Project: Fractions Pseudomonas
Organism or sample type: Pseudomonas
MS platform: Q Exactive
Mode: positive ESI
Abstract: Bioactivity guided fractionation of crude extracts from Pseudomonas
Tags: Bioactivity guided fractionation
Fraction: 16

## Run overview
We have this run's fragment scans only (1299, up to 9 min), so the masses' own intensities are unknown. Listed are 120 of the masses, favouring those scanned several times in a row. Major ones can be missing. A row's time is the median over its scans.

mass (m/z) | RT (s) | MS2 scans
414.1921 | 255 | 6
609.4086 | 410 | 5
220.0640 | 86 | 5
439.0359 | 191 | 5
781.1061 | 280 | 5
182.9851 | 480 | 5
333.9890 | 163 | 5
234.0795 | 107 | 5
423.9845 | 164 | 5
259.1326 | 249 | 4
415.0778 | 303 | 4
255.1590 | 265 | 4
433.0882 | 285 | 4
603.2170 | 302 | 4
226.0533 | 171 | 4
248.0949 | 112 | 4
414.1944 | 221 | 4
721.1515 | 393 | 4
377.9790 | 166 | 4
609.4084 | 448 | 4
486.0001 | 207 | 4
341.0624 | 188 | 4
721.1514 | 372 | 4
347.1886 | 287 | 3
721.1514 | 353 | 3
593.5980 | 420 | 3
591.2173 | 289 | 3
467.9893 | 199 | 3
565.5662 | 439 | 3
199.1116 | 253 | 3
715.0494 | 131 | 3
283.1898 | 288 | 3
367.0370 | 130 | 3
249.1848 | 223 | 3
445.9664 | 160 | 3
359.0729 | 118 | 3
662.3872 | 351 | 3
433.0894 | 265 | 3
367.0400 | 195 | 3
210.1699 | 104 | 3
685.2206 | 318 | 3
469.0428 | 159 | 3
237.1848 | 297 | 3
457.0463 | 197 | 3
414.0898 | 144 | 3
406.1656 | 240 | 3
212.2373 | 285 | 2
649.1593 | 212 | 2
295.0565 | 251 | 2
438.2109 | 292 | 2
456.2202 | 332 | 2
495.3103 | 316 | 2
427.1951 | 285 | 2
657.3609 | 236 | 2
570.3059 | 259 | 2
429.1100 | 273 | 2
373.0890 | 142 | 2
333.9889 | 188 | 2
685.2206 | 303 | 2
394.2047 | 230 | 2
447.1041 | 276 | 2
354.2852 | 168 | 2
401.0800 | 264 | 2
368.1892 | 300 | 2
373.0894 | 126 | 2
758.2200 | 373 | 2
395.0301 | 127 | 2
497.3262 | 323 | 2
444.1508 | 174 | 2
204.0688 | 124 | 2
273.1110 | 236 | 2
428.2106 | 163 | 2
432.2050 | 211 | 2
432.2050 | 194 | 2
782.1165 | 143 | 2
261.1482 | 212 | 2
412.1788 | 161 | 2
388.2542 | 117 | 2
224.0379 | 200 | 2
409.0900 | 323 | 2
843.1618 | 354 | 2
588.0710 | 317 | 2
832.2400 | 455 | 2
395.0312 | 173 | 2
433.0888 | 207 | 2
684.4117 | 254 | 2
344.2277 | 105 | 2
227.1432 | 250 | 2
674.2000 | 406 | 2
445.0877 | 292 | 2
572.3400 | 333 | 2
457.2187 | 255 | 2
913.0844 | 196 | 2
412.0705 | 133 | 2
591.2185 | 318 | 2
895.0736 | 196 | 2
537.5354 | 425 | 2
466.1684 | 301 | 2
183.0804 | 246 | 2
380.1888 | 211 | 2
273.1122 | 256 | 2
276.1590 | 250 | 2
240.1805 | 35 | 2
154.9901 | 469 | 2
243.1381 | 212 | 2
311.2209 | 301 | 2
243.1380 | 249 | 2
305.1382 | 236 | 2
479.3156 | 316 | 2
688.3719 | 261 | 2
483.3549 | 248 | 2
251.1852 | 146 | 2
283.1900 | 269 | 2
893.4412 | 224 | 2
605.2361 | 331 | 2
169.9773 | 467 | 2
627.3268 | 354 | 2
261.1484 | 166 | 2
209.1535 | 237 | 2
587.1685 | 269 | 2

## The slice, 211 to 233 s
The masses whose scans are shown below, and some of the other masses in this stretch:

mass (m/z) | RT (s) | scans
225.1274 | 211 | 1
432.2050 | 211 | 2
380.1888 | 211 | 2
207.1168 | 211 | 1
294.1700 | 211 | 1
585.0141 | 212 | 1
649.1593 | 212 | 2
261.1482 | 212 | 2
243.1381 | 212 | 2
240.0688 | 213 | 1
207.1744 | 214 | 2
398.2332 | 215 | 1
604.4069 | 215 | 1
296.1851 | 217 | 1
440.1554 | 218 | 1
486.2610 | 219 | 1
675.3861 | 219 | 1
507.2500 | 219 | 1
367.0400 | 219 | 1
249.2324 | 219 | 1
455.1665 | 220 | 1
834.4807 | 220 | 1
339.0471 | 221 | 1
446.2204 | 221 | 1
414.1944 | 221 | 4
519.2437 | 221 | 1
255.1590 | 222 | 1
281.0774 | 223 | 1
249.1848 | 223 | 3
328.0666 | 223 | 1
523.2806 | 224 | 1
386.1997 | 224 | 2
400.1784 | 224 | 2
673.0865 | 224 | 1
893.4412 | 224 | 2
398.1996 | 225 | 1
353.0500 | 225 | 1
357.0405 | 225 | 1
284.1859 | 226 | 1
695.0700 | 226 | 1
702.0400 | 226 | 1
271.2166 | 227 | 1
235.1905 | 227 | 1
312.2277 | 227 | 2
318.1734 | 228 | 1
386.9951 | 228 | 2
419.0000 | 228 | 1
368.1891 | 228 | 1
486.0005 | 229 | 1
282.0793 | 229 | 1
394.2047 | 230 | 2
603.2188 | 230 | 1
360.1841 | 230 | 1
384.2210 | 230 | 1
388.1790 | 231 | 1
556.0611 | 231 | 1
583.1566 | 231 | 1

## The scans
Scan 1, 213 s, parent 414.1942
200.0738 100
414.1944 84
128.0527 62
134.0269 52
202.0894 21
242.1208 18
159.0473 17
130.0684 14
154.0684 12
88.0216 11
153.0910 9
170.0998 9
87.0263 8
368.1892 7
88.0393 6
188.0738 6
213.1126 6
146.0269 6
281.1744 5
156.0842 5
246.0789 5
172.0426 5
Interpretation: Ion formula probably C20H32NO6S+. Confidence 0.79.
Peaks:
- 414.1944 precursor
- 368.1892 C19H30NO4S+
- 281.1744 C16H25O4+
- 246.0789 C10H16NO4S+
- 242.1208 C12H20NO2S+
- 213.1126 C11H17O4+
- 202.0894 C9H16NO2S+
- 200.0738 C9H14NO2S+
- 188.0738 C8H14NO2S+
- 172.0426 C7H10NO2S+
- 170.0998 C9H16NS+
- 159.0473 C7H11O2S+
- 156.0842 C8H14NS+
- 154.0684 C8H12NS+
- 153.0910 C9H13O2+
- 146.0269 C5H8NO2S+
- 134.0269 C4H8NO2S+
- 130.0684 C6H12NS+
- 128.0527 C6H10NS+
- 88.0393 C3H6NO2+
- 88.0216 C3H6NS+
- 87.0263 C4H7S+

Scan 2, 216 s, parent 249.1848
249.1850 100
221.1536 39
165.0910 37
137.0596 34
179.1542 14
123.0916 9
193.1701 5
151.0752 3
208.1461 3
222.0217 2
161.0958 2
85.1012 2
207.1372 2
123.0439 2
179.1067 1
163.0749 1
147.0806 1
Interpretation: The ion is C16H25O2+. Confidence 1.00.
Structure candidates for C16H24O2 [M+H]+, most likely first:
- 2-hexyl-6-methoxy-4-prop-2-enylphenol, C=CCc1cc(CCCCCC)c(O)c(OC)c1: 14%
- 3-hexyl-2-methoxy-4-prop-2-enylphenol, C=CCc1ccc(O)c(OC)c1CCCCCC: 4%
- something else: 82%
Peaks:
- 249.1850 precursor
- 221.1536 C14H21O2+
- 207.1372 C13H19O2+
- 165.0910 C10H13O2+
- 161.0958 C11H13O+
- 151.0752 C9H11O2+
- 137.0596 C8H9O2+
- 85.1012 C6H13+

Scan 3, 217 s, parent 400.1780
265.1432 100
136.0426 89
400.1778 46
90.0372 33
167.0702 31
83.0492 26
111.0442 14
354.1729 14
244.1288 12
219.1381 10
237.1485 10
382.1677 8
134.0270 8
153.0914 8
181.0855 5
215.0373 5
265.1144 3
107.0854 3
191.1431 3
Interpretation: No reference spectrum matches. Candidate ion formulas, none certain: C19H30NO6S+, score 0.64. Top candidate: [M+H]+ of C19H29NO6S. Under C19H30NO6S+: assigned ions: 382.1677 C19H28NO5S+, 354.1729 C18H28NO4S+, 265.1432 C15H21O4+, 237.1485 C14H21O3+, 219.1381 C14H19O2+, 215.0373 C9H11O4S+, 181.0855 C10H13O3+, 167.0702 C9H11O3+, 153.0914 C9H13O2+, 136.0426 C4H10NO2S+, 134.0270 C4H8NO2S+, 111.0442 C6H7O2+, 90.0372 C3H8NS+, 83.0492 C5H7O+. Losses from the precursor: CH2O2 to 354.1729.

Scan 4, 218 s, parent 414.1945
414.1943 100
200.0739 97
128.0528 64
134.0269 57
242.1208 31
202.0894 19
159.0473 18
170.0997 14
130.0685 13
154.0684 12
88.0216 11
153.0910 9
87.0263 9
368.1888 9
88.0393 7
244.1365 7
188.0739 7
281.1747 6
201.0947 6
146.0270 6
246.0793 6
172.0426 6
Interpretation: Ion formula probably C20H32NO6S+. Confidence 0.79.
Peaks:
- 414.1943 precursor
- 368.1888 C19H30NO4S+
- 281.1747 C16H25O4+
- 246.0793 C10H16NO4S+
- 244.1365 C12H22NO2S+
- 242.1208 C12H20NO2S+
- 202.0894 C9H16NO2S+
- 201.0947 C10H17O2S+
- 200.0739 C9H14NO2S+
- 188.0739 C8H14NO2S+
- 172.0426 C7H10NO2S+
- 170.0997 C9H16NS+
- 159.0473 C7H11O2S+
- 154.0684 C8H12NS+
- 153.0910 C9H13O2+
- 146.0270 C5H8NO2S+
- 134.0269 C4H8NO2S+
- 130.0685 C6H12NS+
- 128.0528 C6H10NS+
- 88.0393 C3H6NO2+
- 88.0216 C3H6NS+
- 87.0263 C4H7S+

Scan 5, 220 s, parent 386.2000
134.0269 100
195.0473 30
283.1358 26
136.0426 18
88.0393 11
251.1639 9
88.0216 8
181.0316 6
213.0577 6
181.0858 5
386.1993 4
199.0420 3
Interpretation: Ion formula probably C19H32NO5S+. Confidence 0.56.
Peaks:
- 386.1993 precursor
- 283.1358 C15H23O3S+
- 251.1639 C15H23O3+
- 213.0577 C10H13O3S+
- 195.0473 C10H11O2S+
- 181.0858 C10H13O3+
- 181.0316 C9H9O2S+
- 136.0426 C4H10NO2S+
- 134.0269 C4H8NO2S+
- 88.0393 C3H6NO2+
- 88.0216 C3H6NS+

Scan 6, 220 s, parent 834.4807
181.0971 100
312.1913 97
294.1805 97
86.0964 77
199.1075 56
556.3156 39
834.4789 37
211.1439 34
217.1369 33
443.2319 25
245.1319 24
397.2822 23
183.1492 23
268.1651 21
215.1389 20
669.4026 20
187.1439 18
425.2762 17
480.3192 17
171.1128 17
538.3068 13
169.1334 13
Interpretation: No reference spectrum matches. Formula: undetermined. By mass alone: 171.1128 C8H15N2O2+, 169.1334 C9H17N2O+, 86.0964 C5H12N+.

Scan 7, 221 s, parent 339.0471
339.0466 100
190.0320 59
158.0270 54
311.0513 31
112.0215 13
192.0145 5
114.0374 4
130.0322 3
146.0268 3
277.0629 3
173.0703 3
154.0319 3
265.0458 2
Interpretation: C14H15N2O4S2+; most likely C14H14N2O4S2 as [M+H]+. No structure assigned. Confidence 0.98.
Structure candidates for C14H14N2O4S2 [M+H]+, most likely first:
- O=CN1C(C(=O)O)CSC1C1CSC(c2ccccc2O)=N1 (in silico): 13%
- something else: 87%
Peaks:
- 339.0466 precursor
- 311.0513 C13H15N2O3S2+
- 277.0629 C13H13N2O3S+
- 192.0145 C6H10NO2S2+
- 190.0320 C10H8NOS+
- 173.0703 C10H9N2O+
- 158.0270 C6H8NO2S+
- 154.0319 C7H8NOS+
- 146.0268 C5H8NO2S+
- 130.0322 C5H8NOS+
- 114.0374 C5H8NS+
- 112.0215 C5H6NS+

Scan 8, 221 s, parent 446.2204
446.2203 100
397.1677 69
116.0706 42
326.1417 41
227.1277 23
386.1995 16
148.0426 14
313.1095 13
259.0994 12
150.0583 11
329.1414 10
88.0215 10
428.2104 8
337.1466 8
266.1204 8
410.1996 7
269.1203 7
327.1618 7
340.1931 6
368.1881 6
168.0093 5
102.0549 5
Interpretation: C21H36NO7S+ fits the precursor's mass; [M+H]+ of C21H35NO7S. Structure not assigned.
Peaks:
- 446.2203 precursor
- 428.2104 C21H34NO6S+
- 410.1996 C21H32NO5S+
- 397.1677 C20H29O6S+
- 386.1995 C19H32NO5S+
- 368.1881 C19H30NO4S+
- 340.1931 C18H30NO3S+
- 337.1466 C18H25O4S+
- 329.1414 C16H25O5S+
- 327.1618 C17H27O4S+
- 326.1417 C16H24NO4S+
- 313.1095 C15H21O5S+
- 269.1203 C14H21O3S+
- 266.1204 C14H20NO2S+
- 259.0994 C12H19O4S+
- 227.1277 C12H19O4+
- 150.0583 C5H12NO2S+
- 148.0426 C5H10NO2S+
- 116.0706 C5H10NO2+
- 102.0549 C4H8NO2+
- 88.0215 C3H6NS+

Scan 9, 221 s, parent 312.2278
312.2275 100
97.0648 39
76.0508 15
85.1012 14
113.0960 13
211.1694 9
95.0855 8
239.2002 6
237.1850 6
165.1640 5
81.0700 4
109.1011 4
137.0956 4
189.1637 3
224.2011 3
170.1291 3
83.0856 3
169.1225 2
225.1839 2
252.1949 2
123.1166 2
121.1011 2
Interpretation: C16H30N3O3+ fits the precursor's mass; [M+H]+ of C16H29N3O3. Structure not assigned.
Peaks:
- 312.2275 precursor
- 252.1949 C15H26NO2+
- 239.2002 C15H27O2+
- 237.1850 C15H25O2+
- 225.1839 C14H25O2+
- 224.2011 C14H26NO+
- 211.1694 C13H23O2+
- 189.1637 C14H21+
- 170.1291 C8H16N3O+
- 169.1225 C10H17O2+
- 165.1640 C12H21+
- 137.0956 C9H13O+
- 123.1166 C9H15+
- 121.1011 C9H13+
- 113.0960 C7H13O+
- 109.1011 C8H13+
- 97.0648 C6H9O+
- 95.0855 C7H11+
- 85.1012 C6H13+
- 83.0856 C6H11+
- 81.0700 C6H9+

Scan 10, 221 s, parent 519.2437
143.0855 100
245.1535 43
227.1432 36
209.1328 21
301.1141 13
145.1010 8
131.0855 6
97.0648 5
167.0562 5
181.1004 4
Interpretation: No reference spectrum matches. Formula: undetermined. By mass alone: 145.1010 C11H13+, 143.0855 C11H11+, 131.0855 C10H11+.

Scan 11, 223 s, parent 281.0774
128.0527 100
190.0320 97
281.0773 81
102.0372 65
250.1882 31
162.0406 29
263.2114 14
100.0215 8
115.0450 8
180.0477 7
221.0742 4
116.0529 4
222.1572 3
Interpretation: Tentatively CN1CCSC1C1CSC(c2ccccc2O)=N1 (C13H16N2OS2, [M+H]+). Confidence 0.66.
Structure candidates for C13H16N2OS2 [M+H]+, most likely first:
- CN1CCSC1C1CSC(c2ccccc2O)=N1: 66%
- something else: 34%
Peaks:
- 281.0773 precursor
- 221.0742 C11H13N2OS+
- 190.0320 C10H8NOS+
- 180.0477 C9H10NOS+
- 162.0406 C6H12NS2+
- 128.0527 C6H10NS+
- 116.0529 C5H10NS+
- 102.0372 C4H8NS+
- 100.0215 C4H6NS+

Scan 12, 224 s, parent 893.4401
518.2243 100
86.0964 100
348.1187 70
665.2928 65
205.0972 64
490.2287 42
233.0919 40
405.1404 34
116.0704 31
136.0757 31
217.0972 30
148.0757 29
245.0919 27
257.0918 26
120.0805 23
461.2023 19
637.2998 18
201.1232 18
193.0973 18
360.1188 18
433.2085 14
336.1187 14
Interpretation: C44H61N8O12+; most likely C44H60N8O12 as [M+H]+. No structure assigned. Confidence 0.95.
Peaks:
- 348.1187 C16H18N3O6+
- 336.1187 C15H18N3O6+
- 257.0918 C14H13N2O3+
- 245.0919 C13H13N2O3+
- 233.0919 C12H13N2O3+
- 217.0972 C12H13N2O2+
- 205.0972 C11H13N2O2+
- 201.1232 C9H17N2O3+
- 193.0973 C10H13N2O2+
- 148.0757 C9H10NO+
- 136.0757 C8H10NO+
- 120.0805 C8H10N+
- 116.0704 C5H10NO2+
- 86.0964 C5H12N+

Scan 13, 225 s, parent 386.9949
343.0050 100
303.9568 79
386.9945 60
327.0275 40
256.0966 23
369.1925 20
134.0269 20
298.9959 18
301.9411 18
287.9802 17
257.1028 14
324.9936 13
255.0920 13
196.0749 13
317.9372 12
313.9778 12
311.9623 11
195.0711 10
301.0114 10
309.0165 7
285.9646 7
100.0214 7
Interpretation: Level 4: C13H10N2O8S2 | [M+H]+.
Peaks:
- 386.9945 precursor
- 343.0050 C12H11N2O6S2+
- 327.0275 C12H11N2O7S+
- 324.9936 C12H9N2O5S2+
- 313.9778 C11H8NO6S2+
- 311.9623 C11H6NO6S2+
- 309.0165 C12H9N2O6S+
- 303.9568 C9H6NO7S2+
- 301.0114 C10H9N2O7S+
- 298.9959 C10H7N2O7S+
- 287.9802 C9H6NO8S+
- 196.0749 C13H10NO+
- 100.0214 C4H6NS+

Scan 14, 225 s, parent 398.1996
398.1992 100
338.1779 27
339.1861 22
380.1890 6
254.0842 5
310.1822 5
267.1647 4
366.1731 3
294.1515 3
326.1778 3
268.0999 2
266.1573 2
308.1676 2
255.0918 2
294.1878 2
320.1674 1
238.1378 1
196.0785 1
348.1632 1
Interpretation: Ion formula probably C20H32NO5S+. Confidence 0.63.
Peaks:
- 398.1992 precursor
- 380.1890 C20H30NO4S+
- 366.1731 C19H28NO4S+
- 339.1861 C18H29NO3S+•
- 338.1779 C18H28NO3S+
- 326.1778 C17H28NO3S+
- 320.1674 C18H26NO2S+
- 310.1822 C17H28NO2S+
- 308.1676 C17H26NO2S+
- 294.1878 C17H28NOS+
- 294.1515 C16H24NO2S+
- 268.0999 C13H18NO3S+
- 267.1647 C15H25NOS+•
- 266.1573 C15H24NOS+
- 254.0842 C12H16NO3S+

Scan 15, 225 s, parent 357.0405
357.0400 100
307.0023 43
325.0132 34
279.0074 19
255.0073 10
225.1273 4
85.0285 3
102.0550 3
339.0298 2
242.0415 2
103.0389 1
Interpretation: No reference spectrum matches. Candidate ion formulas, none certain: C15H15Cl2N2O4+, score 0.24. Losses from the precursor: CH4O to 325.0132. By mass alone: 102.0550 C4H8NO2+, 85.0285 C4H5O2+.

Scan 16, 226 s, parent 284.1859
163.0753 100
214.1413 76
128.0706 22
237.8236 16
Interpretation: Ion formula probably C15H26NO4+. This scan alone may not settle the call.

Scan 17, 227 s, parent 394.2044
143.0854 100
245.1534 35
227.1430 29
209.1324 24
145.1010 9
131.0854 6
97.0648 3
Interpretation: Ion formula probably C21H32NO4S+. Confidence 0.51.
Peaks:
- 245.1534 C16H21O2+
- 227.1430 C16H19O+
- 209.1324 C16H17+
- 145.1010 C11H13+
- 143.0854 C11H11+
- 131.0854 C10H11+

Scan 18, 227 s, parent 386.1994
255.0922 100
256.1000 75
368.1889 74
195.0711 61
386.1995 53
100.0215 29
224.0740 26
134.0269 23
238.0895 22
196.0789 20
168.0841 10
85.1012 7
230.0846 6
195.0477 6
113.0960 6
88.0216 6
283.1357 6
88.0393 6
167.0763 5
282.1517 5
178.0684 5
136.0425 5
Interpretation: Ion formula probably C19H32NO5S+. Confidence 0.83.
Peaks:
- 386.1995 precursor
- 368.1889 C19H30NO4S+
- 283.1357 C15H23O3S+
- 282.1517 C15H24NO2S+
- 256.1000 C12H18NO3S+
- 255.0922 C12H17NO3S+•
- 238.0895 C12H16NO2S+
- 230.0846 C10H16NO3S+
- 224.0740 C11H14NO2S+
- 196.0789 C10H14NOS+
- 195.0711 C10H13NOS+•
- 195.0477 C10H11O2S+
- 178.0684 C10H12NS+
- 168.0841 C9H14NS+
- 136.0425 C4H10NO2S+
- 134.0269 C4H8NO2S+
- 113.0960 C7H13O+
- 100.0215 C4H6NS+
- 88.0393 C3H6NO2+
- 88.0216 C3H6NS+
- 85.1012 C6H13+

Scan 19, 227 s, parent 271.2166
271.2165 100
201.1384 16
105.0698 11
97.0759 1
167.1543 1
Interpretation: The ion is C18H27N2+. Confidence 0.97.
Peaks:
- 271.2165 precursor
- 201.1384 C13H17N2+
- 105.0698 C8H9+
- 97.0759 C5H9N2+

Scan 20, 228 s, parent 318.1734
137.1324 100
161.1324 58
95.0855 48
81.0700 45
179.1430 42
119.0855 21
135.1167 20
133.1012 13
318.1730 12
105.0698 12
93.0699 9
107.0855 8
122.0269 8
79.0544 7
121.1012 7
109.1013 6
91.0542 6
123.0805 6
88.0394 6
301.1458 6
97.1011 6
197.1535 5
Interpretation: The ion is C15H28NO4S+. Confidence 0.98. Likely class: Carboxylic acids and derivatives.
Peaks:
- 318.1730 precursor
- 301.1458 C15H25O4S+
- 197.1535 C12H21O2+
- 179.1430 C12H19O+
- 161.1324 C12H17+
- 137.1324 C10H17+
- 135.1167 C10H15+
- 133.1012 C10H13+
- 123.0805 C8H11O+
- 122.0269 C3H8NO2S+
- 121.1012 C9H13+
- 119.0855 C9H11+
- 109.1013 C8H13+
- 107.0855 C8H11+
- 105.0698 C8H9+
- 97.1011 C7H13+
- 95.0855 C7H11+
- 93.0699 C7H9+
- 91.0542 C7H7+
- 88.0394 C3H6NO2+
- 81.0700 C6H9+
- 79.0544 C6H7+

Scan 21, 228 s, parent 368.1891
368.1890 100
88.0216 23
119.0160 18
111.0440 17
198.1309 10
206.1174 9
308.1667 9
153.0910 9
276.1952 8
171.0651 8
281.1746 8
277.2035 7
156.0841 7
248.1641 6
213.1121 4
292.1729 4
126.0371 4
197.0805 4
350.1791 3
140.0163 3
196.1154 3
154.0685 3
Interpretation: Ion formula probably C19H30NO4S+. Confidence 0.87.
Peaks:
- 368.1890 precursor
- 350.1791 C19H28NO3S+
- 308.1667 C17H26NO2S+
- 292.1729 C17H26NOS+
- 281.1746 C16H25O4+
- 277.2035 C17H27NO2+•
- 276.1952 C17H26NO2+
- 248.1641 C15H22NO2+
- 213.1121 C11H17O4+
- 206.1174 C12H16NO2+
- 198.1309 C11H20NS+
- 197.0805 C10H13O4+
- 196.1154 C11H18NS+
- 171.0651 C8H11O4+
- 156.0841 C8H14NS+
- 154.0685 C8H12NS+
- 153.0910 C9H13O2+
- 140.0163 C6H6NOS+
- 126.0371 C6H8NS+
- 119.0160 C4H7O2S+
- 111.0440 C6H7O2+
- 88.0216 C3H6NS+

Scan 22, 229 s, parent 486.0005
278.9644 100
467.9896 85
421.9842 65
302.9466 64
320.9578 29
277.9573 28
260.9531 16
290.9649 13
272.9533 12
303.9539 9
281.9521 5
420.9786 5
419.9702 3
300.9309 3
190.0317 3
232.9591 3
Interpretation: Reads as inorganic or metal-containing ion. Confidence 0.80.

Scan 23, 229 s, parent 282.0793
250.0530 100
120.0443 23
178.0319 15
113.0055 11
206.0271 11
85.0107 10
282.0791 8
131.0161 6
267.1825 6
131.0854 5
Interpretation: The ion is C13H16NO4S+. Confidence 0.99.
Peaks:
- 282.0791 precursor
- 250.0530 C12H12NO3S+
- 206.0271 C10H8NO2S+
- 178.0319 C9H8NOS+
- 131.0854 C10H11+
- 131.0161 C5H7O2S+
- 120.0443 C7H6NO+
- 113.0055 C5H5OS+
- 85.0107 C4H5S+

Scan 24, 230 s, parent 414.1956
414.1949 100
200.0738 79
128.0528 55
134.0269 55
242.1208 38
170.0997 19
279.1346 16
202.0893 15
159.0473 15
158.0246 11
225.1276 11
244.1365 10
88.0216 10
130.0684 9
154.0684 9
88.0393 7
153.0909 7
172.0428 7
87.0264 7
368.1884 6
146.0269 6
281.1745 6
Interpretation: C20H32NO6S+; most likely C20H31NO6S as [M+H]+. No structure assigned. Confidence 0.78.
Peaks:
- 414.1949 precursor
- 368.1884 C19H30NO4S+
- 281.1745 C16H25O4+
- 244.1365 C12H22NO2S+
- 242.1208 C12H20NO2S+
- 225.1276 C16H17O+
- 202.0893 C9H16NO2S+
- 200.0738 C9H14NO2S+
- 172.0428 C7H10NO2S+
- 170.0997 C9H16NS+
- 159.0473 C7H11O2S+
- 154.0684 C8H12NS+
- 153.0909 C9H13O2+
- 146.0269 C5H8NO2S+
- 134.0269 C4H8NO2S+
- 130.0684 C6H12NS+
- 128.0528 C6H10NS+
- 88.0393 C3H6NO2+
- 88.0216 C3H6NS+
- 87.0264 C4H7S+

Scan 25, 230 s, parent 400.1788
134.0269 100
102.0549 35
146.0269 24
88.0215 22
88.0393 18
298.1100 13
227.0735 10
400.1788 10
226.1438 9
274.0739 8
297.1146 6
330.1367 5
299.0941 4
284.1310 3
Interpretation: C19H30NO6S+; most likely C19H29NO6S as [M+H]+. No structure assigned. Confidence 0.92. Likely class: Carboxylic acids and derivatives.
Peaks:
- 400.1788 precursor
- 330.1367 C15H24NO5S+
- 298.1100 C14H20NO4S+
- 297.1146 C15H21O4S+
- 274.0739 C11H16NO5S+
- 227.0735 C11H15O3S+
- 226.1438 C12H20NO3+
- 146.0269 C5H8NO2S+
- 134.0269 C4H8NO2S+
- 102.0549 C4H8NO2+
- 88.0393 C3H6NO2+
- 88.0215 C3H6NS+

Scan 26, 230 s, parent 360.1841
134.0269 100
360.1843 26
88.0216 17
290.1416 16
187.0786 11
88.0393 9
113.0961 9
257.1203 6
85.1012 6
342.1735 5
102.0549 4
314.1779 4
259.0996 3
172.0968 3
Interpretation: C17H30NO5S+; most likely C17H29NO5S as [M+H]+. No structure assigned. Confidence 0.87. Likely class: Carboxylic acids and derivatives.
Peaks:
- 360.1843 precursor
- 342.1735 C17H28NO4S+
- 290.1416 C13H24NO4S+
- 257.1203 C13H21O3S+
- 187.0786 C9H15O2S+
- 134.0269 C4H8NO2S+
- 113.0961 C7H13O+
- 102.0549 C4H8NO2+
- 88.0393 C3H6NO2+
- 88.0216 C3H6NS+
- 85.1012 C6H13+

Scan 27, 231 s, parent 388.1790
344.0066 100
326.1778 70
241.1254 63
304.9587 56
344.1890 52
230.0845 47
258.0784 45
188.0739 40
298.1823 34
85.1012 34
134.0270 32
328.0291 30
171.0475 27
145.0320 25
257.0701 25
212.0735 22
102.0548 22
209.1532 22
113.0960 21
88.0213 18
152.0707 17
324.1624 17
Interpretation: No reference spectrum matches. Formula: undetermined. Losses from the precursor: CO2 to 344.1890, CH2O2 + H2O to 324.1624. By mass alone: 152.0707 C8H10NO2+, 113.0960 C7H13O+, 102.0548 C4H8NO2+, 85.1012 C6H13+.

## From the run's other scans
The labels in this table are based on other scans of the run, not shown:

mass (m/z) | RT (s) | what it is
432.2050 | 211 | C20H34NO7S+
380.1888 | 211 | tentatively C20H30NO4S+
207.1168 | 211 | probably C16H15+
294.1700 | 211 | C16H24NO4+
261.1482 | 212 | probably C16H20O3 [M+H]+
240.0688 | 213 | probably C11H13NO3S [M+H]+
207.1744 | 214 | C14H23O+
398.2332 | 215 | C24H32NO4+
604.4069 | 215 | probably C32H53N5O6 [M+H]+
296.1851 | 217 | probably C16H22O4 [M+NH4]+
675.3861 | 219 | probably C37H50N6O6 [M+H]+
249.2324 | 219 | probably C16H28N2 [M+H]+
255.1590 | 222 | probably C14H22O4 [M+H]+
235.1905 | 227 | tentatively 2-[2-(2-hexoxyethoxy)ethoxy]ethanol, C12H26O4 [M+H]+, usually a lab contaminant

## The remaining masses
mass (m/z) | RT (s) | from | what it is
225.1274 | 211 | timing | probably [M+H-2H2O]+ of the molecule that gives 261.1482 (C16H20O3)
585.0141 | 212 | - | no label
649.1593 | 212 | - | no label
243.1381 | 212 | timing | probably [M+H-H2O]+ of the molecule that gives 261.1482 (C16H20O3)
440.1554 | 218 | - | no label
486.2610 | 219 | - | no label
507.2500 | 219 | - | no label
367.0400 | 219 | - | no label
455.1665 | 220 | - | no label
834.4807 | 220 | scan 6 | no label
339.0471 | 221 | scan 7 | probably C14H14N2O4S2 [M+H]+
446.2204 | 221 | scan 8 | probably C21H35NO7S [M+H]+
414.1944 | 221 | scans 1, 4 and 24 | probably C20H31NO6S [M+H]+
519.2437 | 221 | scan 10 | no label
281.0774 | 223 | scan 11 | tentatively CN1CCSC1C1CSC(c2ccccc2O)=N1, C13H16N2OS2 [M+H]+
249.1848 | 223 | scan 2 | C16H25O2+
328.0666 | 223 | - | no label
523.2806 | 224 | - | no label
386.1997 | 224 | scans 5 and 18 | tentatively C19H32NO5S+
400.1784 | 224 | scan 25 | probably C19H29NO6S [M+H]+
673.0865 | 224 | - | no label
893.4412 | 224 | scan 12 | probably C44H60N8O12 [M+H]+
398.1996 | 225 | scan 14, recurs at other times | tentatively C20H32NO5S+ (perhaps background, or a peak's tail)
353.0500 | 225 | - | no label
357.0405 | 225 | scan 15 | no label
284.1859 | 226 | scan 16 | tentatively C15H26NO4+
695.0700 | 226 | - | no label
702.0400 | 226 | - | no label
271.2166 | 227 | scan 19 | C18H27N2+
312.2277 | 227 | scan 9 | probably C16H29N3O3 [M+H]+
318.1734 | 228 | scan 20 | C15H28NO4S+
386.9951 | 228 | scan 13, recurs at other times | probably C13H10N2O8S2 [M+H]+ (perhaps background, or a peak's tail)
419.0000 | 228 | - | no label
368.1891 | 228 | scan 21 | tentatively C19H30NO4S+
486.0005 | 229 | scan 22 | probably an inorganic or metal-containing ion
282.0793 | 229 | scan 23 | C13H16NO4S+
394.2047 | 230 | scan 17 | tentatively C21H32NO4S+
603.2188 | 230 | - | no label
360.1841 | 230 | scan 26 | probably C17H29NO5S [M+H]+
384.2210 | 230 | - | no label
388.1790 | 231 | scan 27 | no label
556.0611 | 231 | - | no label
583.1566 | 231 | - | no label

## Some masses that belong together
- At 212 s, 3 masses probably come from one molecule, C16H20O3: 261.1482 [M+H]+, 243.1381 [M+H-H2O]+ and 225.1274 [M+H-2H2O]+.